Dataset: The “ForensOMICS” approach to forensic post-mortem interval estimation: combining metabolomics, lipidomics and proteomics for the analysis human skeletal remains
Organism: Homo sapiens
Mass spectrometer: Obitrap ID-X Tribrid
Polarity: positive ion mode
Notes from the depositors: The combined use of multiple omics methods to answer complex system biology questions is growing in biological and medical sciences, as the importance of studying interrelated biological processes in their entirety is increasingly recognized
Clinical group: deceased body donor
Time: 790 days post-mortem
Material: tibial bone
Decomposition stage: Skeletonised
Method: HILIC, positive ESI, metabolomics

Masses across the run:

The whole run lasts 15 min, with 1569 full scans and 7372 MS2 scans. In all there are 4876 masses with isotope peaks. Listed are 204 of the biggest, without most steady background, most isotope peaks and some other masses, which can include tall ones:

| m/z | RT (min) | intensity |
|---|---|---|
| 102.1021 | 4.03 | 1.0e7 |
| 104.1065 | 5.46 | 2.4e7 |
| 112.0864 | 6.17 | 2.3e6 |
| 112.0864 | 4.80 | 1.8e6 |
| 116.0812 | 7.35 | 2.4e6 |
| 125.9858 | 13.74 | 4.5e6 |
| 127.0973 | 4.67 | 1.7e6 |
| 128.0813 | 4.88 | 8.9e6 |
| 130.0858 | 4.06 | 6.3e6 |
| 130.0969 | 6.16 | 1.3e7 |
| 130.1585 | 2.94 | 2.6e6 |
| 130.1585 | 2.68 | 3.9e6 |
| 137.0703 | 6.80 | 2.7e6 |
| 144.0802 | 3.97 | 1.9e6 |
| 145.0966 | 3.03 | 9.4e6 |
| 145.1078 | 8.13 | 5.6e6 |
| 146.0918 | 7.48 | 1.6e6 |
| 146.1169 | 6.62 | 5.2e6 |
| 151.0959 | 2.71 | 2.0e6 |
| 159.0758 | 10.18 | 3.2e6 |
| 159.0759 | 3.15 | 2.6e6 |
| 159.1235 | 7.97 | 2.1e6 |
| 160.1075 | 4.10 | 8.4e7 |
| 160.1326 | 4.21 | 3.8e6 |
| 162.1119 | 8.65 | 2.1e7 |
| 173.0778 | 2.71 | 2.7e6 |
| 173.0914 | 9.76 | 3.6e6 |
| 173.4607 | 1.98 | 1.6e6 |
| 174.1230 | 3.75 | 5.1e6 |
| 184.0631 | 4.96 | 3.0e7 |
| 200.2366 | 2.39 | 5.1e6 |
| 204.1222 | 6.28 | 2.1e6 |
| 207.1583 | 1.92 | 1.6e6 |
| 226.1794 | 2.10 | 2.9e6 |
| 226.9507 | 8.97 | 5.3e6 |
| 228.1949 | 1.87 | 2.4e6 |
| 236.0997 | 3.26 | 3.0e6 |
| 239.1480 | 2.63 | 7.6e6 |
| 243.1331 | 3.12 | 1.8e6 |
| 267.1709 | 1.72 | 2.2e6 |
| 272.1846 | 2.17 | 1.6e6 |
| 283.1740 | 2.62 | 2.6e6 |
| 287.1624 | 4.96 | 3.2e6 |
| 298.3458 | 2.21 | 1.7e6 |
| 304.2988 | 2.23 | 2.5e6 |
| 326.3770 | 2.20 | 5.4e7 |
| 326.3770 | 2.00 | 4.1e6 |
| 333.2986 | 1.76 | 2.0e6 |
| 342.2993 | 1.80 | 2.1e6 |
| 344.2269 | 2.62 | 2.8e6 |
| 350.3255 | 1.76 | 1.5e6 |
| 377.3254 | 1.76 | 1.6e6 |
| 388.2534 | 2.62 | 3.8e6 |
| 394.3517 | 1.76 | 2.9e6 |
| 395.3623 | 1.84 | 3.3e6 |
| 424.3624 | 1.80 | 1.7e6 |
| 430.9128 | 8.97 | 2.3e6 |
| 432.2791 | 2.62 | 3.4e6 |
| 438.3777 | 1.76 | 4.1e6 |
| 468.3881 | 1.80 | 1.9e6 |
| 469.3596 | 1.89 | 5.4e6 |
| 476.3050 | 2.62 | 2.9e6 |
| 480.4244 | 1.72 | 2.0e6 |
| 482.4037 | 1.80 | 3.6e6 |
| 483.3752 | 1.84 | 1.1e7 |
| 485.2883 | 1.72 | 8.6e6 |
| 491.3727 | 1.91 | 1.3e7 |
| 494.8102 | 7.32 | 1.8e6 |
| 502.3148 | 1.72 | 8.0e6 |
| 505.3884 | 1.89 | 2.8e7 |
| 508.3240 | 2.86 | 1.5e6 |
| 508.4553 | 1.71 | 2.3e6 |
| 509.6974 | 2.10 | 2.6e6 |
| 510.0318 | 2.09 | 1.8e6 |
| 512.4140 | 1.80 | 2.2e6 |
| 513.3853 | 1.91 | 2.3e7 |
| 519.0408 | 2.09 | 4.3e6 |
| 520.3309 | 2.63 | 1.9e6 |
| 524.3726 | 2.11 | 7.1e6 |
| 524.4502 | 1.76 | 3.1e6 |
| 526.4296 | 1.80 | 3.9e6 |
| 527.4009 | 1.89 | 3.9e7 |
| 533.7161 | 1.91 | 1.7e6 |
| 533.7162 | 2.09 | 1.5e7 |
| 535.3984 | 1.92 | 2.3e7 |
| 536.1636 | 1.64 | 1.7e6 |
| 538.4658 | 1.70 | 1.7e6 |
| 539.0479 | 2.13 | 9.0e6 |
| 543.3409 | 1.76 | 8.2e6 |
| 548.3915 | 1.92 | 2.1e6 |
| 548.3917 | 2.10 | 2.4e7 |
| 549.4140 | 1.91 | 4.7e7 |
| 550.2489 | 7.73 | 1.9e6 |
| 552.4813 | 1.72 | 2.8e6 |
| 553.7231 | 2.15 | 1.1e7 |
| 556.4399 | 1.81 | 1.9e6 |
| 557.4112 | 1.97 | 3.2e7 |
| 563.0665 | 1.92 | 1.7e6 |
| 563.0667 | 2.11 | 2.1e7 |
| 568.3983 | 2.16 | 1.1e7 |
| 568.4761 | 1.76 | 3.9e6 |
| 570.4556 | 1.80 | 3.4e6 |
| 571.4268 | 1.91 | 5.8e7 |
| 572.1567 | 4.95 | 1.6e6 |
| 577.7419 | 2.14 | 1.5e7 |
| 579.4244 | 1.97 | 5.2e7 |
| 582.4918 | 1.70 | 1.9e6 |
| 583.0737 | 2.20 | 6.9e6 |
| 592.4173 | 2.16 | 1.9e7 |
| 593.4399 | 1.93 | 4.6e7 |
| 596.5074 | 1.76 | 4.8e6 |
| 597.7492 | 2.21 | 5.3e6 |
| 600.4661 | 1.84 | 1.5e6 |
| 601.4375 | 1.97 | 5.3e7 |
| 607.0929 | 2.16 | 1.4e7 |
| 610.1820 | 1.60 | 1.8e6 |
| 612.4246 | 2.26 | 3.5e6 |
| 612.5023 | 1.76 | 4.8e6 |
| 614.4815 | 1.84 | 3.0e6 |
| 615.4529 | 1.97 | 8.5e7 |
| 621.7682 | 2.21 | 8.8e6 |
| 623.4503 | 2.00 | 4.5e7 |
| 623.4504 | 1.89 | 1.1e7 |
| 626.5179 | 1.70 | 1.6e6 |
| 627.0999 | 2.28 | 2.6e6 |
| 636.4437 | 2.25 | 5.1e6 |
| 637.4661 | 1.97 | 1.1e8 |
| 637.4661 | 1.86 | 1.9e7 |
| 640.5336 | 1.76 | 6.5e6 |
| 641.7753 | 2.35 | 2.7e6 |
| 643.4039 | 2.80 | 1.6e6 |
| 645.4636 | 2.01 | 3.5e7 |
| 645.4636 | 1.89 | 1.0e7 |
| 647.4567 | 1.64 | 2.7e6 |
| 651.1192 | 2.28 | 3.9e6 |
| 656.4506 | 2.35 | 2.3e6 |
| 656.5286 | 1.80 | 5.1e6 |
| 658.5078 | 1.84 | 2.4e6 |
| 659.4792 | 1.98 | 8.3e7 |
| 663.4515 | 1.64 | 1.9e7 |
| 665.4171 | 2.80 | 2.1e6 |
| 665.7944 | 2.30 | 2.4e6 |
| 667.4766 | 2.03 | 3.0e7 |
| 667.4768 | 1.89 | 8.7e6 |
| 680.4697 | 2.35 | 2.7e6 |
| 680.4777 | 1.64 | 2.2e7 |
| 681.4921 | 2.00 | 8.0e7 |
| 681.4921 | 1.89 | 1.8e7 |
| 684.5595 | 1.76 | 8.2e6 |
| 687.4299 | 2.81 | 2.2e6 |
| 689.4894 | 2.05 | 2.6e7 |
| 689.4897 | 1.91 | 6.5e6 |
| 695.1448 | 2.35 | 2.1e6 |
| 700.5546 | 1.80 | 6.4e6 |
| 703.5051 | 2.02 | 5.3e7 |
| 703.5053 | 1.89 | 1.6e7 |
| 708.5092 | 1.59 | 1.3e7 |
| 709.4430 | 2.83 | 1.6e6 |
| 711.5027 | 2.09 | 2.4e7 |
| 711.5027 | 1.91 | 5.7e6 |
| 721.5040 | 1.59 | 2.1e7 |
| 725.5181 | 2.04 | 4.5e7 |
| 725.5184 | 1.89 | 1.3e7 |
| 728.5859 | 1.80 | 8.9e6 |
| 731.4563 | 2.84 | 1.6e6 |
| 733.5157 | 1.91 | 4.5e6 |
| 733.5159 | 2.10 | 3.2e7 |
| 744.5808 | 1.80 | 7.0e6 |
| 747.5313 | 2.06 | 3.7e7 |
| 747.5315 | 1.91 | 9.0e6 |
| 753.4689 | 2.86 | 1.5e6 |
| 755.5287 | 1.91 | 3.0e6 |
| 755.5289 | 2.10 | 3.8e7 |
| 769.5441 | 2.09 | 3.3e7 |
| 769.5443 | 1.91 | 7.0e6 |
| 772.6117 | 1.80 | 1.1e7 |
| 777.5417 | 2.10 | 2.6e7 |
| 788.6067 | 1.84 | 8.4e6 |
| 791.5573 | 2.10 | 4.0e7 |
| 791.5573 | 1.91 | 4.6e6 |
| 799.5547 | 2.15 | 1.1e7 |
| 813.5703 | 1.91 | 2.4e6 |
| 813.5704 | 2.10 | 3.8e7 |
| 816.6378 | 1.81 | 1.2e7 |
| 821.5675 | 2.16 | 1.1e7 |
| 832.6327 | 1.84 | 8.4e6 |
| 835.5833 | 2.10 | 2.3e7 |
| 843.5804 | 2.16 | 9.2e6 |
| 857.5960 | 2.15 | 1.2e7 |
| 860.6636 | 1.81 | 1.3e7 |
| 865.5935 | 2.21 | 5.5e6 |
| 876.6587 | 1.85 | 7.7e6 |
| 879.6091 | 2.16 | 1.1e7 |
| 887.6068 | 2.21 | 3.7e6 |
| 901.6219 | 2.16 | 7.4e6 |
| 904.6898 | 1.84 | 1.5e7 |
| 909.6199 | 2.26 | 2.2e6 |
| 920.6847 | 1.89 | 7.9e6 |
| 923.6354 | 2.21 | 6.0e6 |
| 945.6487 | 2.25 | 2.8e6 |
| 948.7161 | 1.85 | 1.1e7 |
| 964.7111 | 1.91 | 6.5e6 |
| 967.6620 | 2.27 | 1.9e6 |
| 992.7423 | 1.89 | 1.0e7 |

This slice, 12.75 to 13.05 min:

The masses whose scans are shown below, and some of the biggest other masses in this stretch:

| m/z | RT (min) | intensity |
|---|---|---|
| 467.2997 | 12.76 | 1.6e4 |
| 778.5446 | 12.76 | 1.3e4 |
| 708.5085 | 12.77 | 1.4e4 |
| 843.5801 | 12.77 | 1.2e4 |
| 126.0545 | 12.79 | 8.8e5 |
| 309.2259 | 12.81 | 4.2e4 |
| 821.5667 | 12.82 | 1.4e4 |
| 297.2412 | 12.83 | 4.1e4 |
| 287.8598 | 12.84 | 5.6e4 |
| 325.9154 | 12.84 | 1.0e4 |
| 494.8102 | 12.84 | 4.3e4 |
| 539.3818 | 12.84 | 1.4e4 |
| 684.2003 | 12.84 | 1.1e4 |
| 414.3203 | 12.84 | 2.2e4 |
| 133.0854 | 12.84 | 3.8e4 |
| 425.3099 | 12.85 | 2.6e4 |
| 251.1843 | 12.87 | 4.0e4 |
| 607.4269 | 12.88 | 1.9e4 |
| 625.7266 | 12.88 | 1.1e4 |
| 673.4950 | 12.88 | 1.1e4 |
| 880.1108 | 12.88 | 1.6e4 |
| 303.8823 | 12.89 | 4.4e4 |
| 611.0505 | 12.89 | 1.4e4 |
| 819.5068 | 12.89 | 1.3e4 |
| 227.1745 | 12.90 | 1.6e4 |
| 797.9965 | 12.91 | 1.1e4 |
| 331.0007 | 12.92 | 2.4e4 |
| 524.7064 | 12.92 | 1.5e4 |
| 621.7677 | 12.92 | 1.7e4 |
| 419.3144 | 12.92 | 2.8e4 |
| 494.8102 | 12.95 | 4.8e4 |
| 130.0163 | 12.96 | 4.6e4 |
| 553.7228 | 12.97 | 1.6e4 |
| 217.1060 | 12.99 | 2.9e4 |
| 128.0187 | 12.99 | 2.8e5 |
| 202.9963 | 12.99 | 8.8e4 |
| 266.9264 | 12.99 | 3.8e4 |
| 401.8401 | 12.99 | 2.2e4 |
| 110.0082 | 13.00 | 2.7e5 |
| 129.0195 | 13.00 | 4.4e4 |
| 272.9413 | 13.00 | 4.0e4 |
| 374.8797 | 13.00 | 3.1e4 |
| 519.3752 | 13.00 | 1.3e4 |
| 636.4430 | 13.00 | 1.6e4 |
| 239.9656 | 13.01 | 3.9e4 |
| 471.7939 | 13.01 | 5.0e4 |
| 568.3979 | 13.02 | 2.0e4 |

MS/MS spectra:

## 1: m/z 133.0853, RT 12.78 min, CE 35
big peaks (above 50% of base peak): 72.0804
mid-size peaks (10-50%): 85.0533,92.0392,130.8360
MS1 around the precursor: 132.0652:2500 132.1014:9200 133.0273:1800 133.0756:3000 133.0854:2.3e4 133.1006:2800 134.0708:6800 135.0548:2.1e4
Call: Ion C6H13O3+, likely [M+H]+ of C6H12O3; structure open. Much of the strong signal is not assigned to this ion.

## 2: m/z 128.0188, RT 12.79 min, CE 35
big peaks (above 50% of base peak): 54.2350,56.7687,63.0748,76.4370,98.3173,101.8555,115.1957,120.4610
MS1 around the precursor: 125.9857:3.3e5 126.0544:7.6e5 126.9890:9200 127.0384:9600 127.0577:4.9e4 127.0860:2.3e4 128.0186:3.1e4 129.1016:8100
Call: Reads as magnesium adduct ion (MgC3H6NO3+). A better scan would help confirm this. Confidence 0.71.

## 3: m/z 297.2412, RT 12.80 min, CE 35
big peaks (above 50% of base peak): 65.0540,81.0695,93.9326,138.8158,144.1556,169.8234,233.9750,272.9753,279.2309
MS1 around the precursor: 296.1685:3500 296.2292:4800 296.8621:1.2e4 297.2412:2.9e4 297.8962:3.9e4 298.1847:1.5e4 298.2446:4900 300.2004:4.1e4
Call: Ion C18H33O3+, likely [M+H]+ of C18H32O3; structure open. Much of the strong signal is not assigned to this ion.

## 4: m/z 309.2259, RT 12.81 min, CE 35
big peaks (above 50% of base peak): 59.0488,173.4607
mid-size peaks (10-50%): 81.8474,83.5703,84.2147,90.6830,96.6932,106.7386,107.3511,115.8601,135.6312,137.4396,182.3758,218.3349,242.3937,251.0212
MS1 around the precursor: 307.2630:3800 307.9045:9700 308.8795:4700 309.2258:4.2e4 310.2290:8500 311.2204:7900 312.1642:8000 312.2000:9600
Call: [M+H]+ of C15H32O6; best candidate, uncertain: PPG (5), CC(O)COC(C)COC(C)COC(C)COC(C)CO. Much of the strong signal is not assigned to this ion.

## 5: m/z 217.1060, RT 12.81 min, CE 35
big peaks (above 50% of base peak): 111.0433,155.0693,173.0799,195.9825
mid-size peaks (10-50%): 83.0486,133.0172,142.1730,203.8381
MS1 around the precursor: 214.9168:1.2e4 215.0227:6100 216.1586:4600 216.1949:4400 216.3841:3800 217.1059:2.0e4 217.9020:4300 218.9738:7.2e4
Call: Ion C10H17O5+, likely [M+H]+ of C10H16O5; structure open. Confidence 0.76.
Peaks: 83.0486 = C5H7O+; 111.0433 = C6H7O2+; 155.0693 = C8H11O3+ (C2H6O2 lost); 173.0799 = C8H13O4+ (C2H4O lost)

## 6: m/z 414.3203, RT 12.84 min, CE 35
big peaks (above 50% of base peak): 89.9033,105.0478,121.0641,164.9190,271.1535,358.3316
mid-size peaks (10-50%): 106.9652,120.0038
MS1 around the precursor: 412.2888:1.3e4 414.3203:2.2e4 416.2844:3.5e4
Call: Tentative composition C23H44NO5+. A better scan would help confirm this.

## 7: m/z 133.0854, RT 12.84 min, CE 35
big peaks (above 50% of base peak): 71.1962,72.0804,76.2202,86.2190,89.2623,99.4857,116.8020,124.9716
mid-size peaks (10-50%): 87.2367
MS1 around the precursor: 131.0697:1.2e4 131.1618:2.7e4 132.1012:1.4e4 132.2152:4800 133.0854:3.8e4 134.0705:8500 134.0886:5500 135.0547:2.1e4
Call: Ion formula C6H13O3+; adduct and structure open. A better scan would help confirm this. Much of the strong signal is not assigned to this ion.

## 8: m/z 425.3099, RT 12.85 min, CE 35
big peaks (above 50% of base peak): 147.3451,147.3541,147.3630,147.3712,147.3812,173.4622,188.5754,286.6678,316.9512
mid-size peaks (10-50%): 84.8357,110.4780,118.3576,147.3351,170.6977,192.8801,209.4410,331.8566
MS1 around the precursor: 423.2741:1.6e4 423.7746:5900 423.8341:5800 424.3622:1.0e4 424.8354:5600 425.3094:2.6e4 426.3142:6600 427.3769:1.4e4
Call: Tentative composition C21H45O8+. A better scan would help confirm this. Much of the strong signal is not assigned to this ion.

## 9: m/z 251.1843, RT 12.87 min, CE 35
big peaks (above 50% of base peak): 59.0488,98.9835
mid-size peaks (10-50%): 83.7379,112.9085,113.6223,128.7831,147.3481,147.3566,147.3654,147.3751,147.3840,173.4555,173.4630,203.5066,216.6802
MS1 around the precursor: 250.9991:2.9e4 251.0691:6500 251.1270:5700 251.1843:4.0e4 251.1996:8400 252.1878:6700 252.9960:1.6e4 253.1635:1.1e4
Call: Tentative composition C12H27O5+. Much of the strong signal is not assigned to this ion. The spectrum may be mixed.

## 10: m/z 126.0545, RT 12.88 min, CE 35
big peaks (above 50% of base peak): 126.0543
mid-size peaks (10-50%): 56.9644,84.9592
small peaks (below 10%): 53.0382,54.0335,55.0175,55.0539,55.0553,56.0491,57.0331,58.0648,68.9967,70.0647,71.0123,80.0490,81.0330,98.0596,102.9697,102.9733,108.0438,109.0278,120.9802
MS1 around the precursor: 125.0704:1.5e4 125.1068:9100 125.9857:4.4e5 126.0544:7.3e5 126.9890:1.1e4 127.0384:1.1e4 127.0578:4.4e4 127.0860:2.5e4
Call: Ion C6H8NO2+, likely [M+H]+ of C6H7NO2; structure open.

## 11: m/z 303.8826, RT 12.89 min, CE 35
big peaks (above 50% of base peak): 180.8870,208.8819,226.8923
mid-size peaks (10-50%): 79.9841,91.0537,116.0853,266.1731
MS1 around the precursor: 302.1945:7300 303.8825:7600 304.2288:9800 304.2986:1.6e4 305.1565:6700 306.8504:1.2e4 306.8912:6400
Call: Likely inorganic or metal-containing ion. Confidence 0.80. The spectrum may be mixed.

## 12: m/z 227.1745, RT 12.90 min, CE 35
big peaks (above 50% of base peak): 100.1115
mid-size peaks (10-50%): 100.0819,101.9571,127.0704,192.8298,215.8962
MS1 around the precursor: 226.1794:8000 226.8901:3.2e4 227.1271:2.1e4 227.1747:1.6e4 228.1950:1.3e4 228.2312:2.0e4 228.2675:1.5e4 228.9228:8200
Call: Tentative composition C12H23N2O2+. Much of the strong signal is not assigned to this ion. The spectrum may be mixed.

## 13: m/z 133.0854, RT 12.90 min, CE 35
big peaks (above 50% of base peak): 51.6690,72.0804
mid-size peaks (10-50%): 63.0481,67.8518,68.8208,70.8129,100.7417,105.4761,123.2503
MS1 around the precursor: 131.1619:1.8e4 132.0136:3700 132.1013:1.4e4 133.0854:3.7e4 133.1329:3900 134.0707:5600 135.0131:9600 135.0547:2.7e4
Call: Ion formula C6H13O3+; adduct and structure open. A better scan would help confirm this. Much of the strong signal is not assigned to this ion.

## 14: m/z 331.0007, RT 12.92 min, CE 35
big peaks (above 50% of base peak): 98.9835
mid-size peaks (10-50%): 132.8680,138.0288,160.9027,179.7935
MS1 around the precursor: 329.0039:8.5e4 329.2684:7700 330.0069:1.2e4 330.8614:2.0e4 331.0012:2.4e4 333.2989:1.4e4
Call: Likely inorganic or metal-containing ion. Confidence 0.65.

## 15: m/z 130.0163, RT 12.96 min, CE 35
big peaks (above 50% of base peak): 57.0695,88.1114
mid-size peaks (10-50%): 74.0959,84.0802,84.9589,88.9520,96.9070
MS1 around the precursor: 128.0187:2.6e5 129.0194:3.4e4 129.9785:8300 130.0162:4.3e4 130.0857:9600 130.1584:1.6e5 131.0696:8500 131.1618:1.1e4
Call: No formula scored well. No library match. The spectrum may be mixed.

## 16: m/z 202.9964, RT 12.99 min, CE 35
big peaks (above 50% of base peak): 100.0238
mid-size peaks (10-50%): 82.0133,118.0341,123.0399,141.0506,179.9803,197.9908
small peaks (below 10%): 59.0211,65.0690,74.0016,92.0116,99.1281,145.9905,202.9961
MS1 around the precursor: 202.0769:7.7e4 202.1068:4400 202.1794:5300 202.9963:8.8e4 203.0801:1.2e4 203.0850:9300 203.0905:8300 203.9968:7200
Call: Reads as magnesium adduct ion (MgC4H7N2O4S+). Confidence 0.50.

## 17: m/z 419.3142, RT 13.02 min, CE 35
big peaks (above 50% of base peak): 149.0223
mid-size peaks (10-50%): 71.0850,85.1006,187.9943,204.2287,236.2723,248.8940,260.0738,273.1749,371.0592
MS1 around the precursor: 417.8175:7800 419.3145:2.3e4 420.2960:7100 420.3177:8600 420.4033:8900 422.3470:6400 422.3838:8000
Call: Ion C26H43O4+, likely [M+H]+ of C26H42O4; structure open. Confidence 0.89. Class: Benzene and substituted derivatives.
Peaks: 71.0850 = C5H11+; 85.1006 = C6H13+; 149.0223 = C8H5O3+

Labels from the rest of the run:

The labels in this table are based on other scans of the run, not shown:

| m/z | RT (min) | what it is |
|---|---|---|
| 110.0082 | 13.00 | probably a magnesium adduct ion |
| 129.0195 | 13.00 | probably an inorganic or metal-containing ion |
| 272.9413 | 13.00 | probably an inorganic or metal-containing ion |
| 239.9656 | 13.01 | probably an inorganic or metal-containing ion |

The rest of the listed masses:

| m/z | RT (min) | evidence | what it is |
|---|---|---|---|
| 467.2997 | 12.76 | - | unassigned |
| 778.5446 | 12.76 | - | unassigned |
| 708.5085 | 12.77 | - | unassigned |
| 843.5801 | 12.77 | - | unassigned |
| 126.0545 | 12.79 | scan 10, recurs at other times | probably C6H7NO2 [M+H]+ (perhaps background, or a peak's tail) |
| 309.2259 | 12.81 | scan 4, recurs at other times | tentatively PPG (5), C15H32O6 [M+H]+ (the spectrum may be mixed), usually a lab contaminant (perhaps background, or a peak's tail) |
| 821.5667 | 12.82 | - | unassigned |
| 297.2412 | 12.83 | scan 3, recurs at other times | probably C18H32O3 [M+H]+ (the spectrum may be mixed) (perhaps background, or a peak's tail) |
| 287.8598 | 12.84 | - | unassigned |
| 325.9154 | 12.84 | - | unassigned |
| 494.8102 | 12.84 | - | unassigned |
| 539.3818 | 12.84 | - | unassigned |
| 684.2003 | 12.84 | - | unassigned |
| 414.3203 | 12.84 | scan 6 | tentatively C23H44NO5+ |
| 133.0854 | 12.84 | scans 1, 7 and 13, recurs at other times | probably C6H12O3 [M+H]+ (the spectrum may be mixed) (perhaps background, or a peak's tail) |
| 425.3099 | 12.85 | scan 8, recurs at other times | tentatively C21H45O8+ (the spectrum may be mixed) (perhaps background, or a peak's tail) |
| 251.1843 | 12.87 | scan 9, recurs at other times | tentatively C12H27O5+ (the spectrum may be mixed) (perhaps background, or a peak's tail) |
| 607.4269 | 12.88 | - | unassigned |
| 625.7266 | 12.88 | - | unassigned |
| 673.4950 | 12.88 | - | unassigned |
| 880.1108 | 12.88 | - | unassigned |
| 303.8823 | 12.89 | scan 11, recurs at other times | probably an inorganic or metal-containing ion (perhaps background, or a peak's tail) |
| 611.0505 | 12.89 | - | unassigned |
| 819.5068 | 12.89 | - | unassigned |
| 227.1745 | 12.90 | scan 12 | tentatively C12H23N2O2+ (the spectrum may be mixed) |
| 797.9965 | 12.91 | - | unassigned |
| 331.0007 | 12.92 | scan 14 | probably an inorganic or metal-containing ion |
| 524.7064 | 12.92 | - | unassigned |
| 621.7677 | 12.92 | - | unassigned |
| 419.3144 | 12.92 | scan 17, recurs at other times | probably C26H42O4 [M+H]+ (perhaps background, or a peak's tail) |
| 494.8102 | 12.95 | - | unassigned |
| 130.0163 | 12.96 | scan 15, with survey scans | probably an isotope peak of 128.0187 |
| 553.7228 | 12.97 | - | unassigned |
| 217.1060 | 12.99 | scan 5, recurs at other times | probably C10H16O5 [M+H]+ (perhaps background, or a peak's tail) |
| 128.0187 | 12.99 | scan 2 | probably a magnesium adduct ion |
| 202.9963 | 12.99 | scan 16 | probably a magnesium adduct ion |
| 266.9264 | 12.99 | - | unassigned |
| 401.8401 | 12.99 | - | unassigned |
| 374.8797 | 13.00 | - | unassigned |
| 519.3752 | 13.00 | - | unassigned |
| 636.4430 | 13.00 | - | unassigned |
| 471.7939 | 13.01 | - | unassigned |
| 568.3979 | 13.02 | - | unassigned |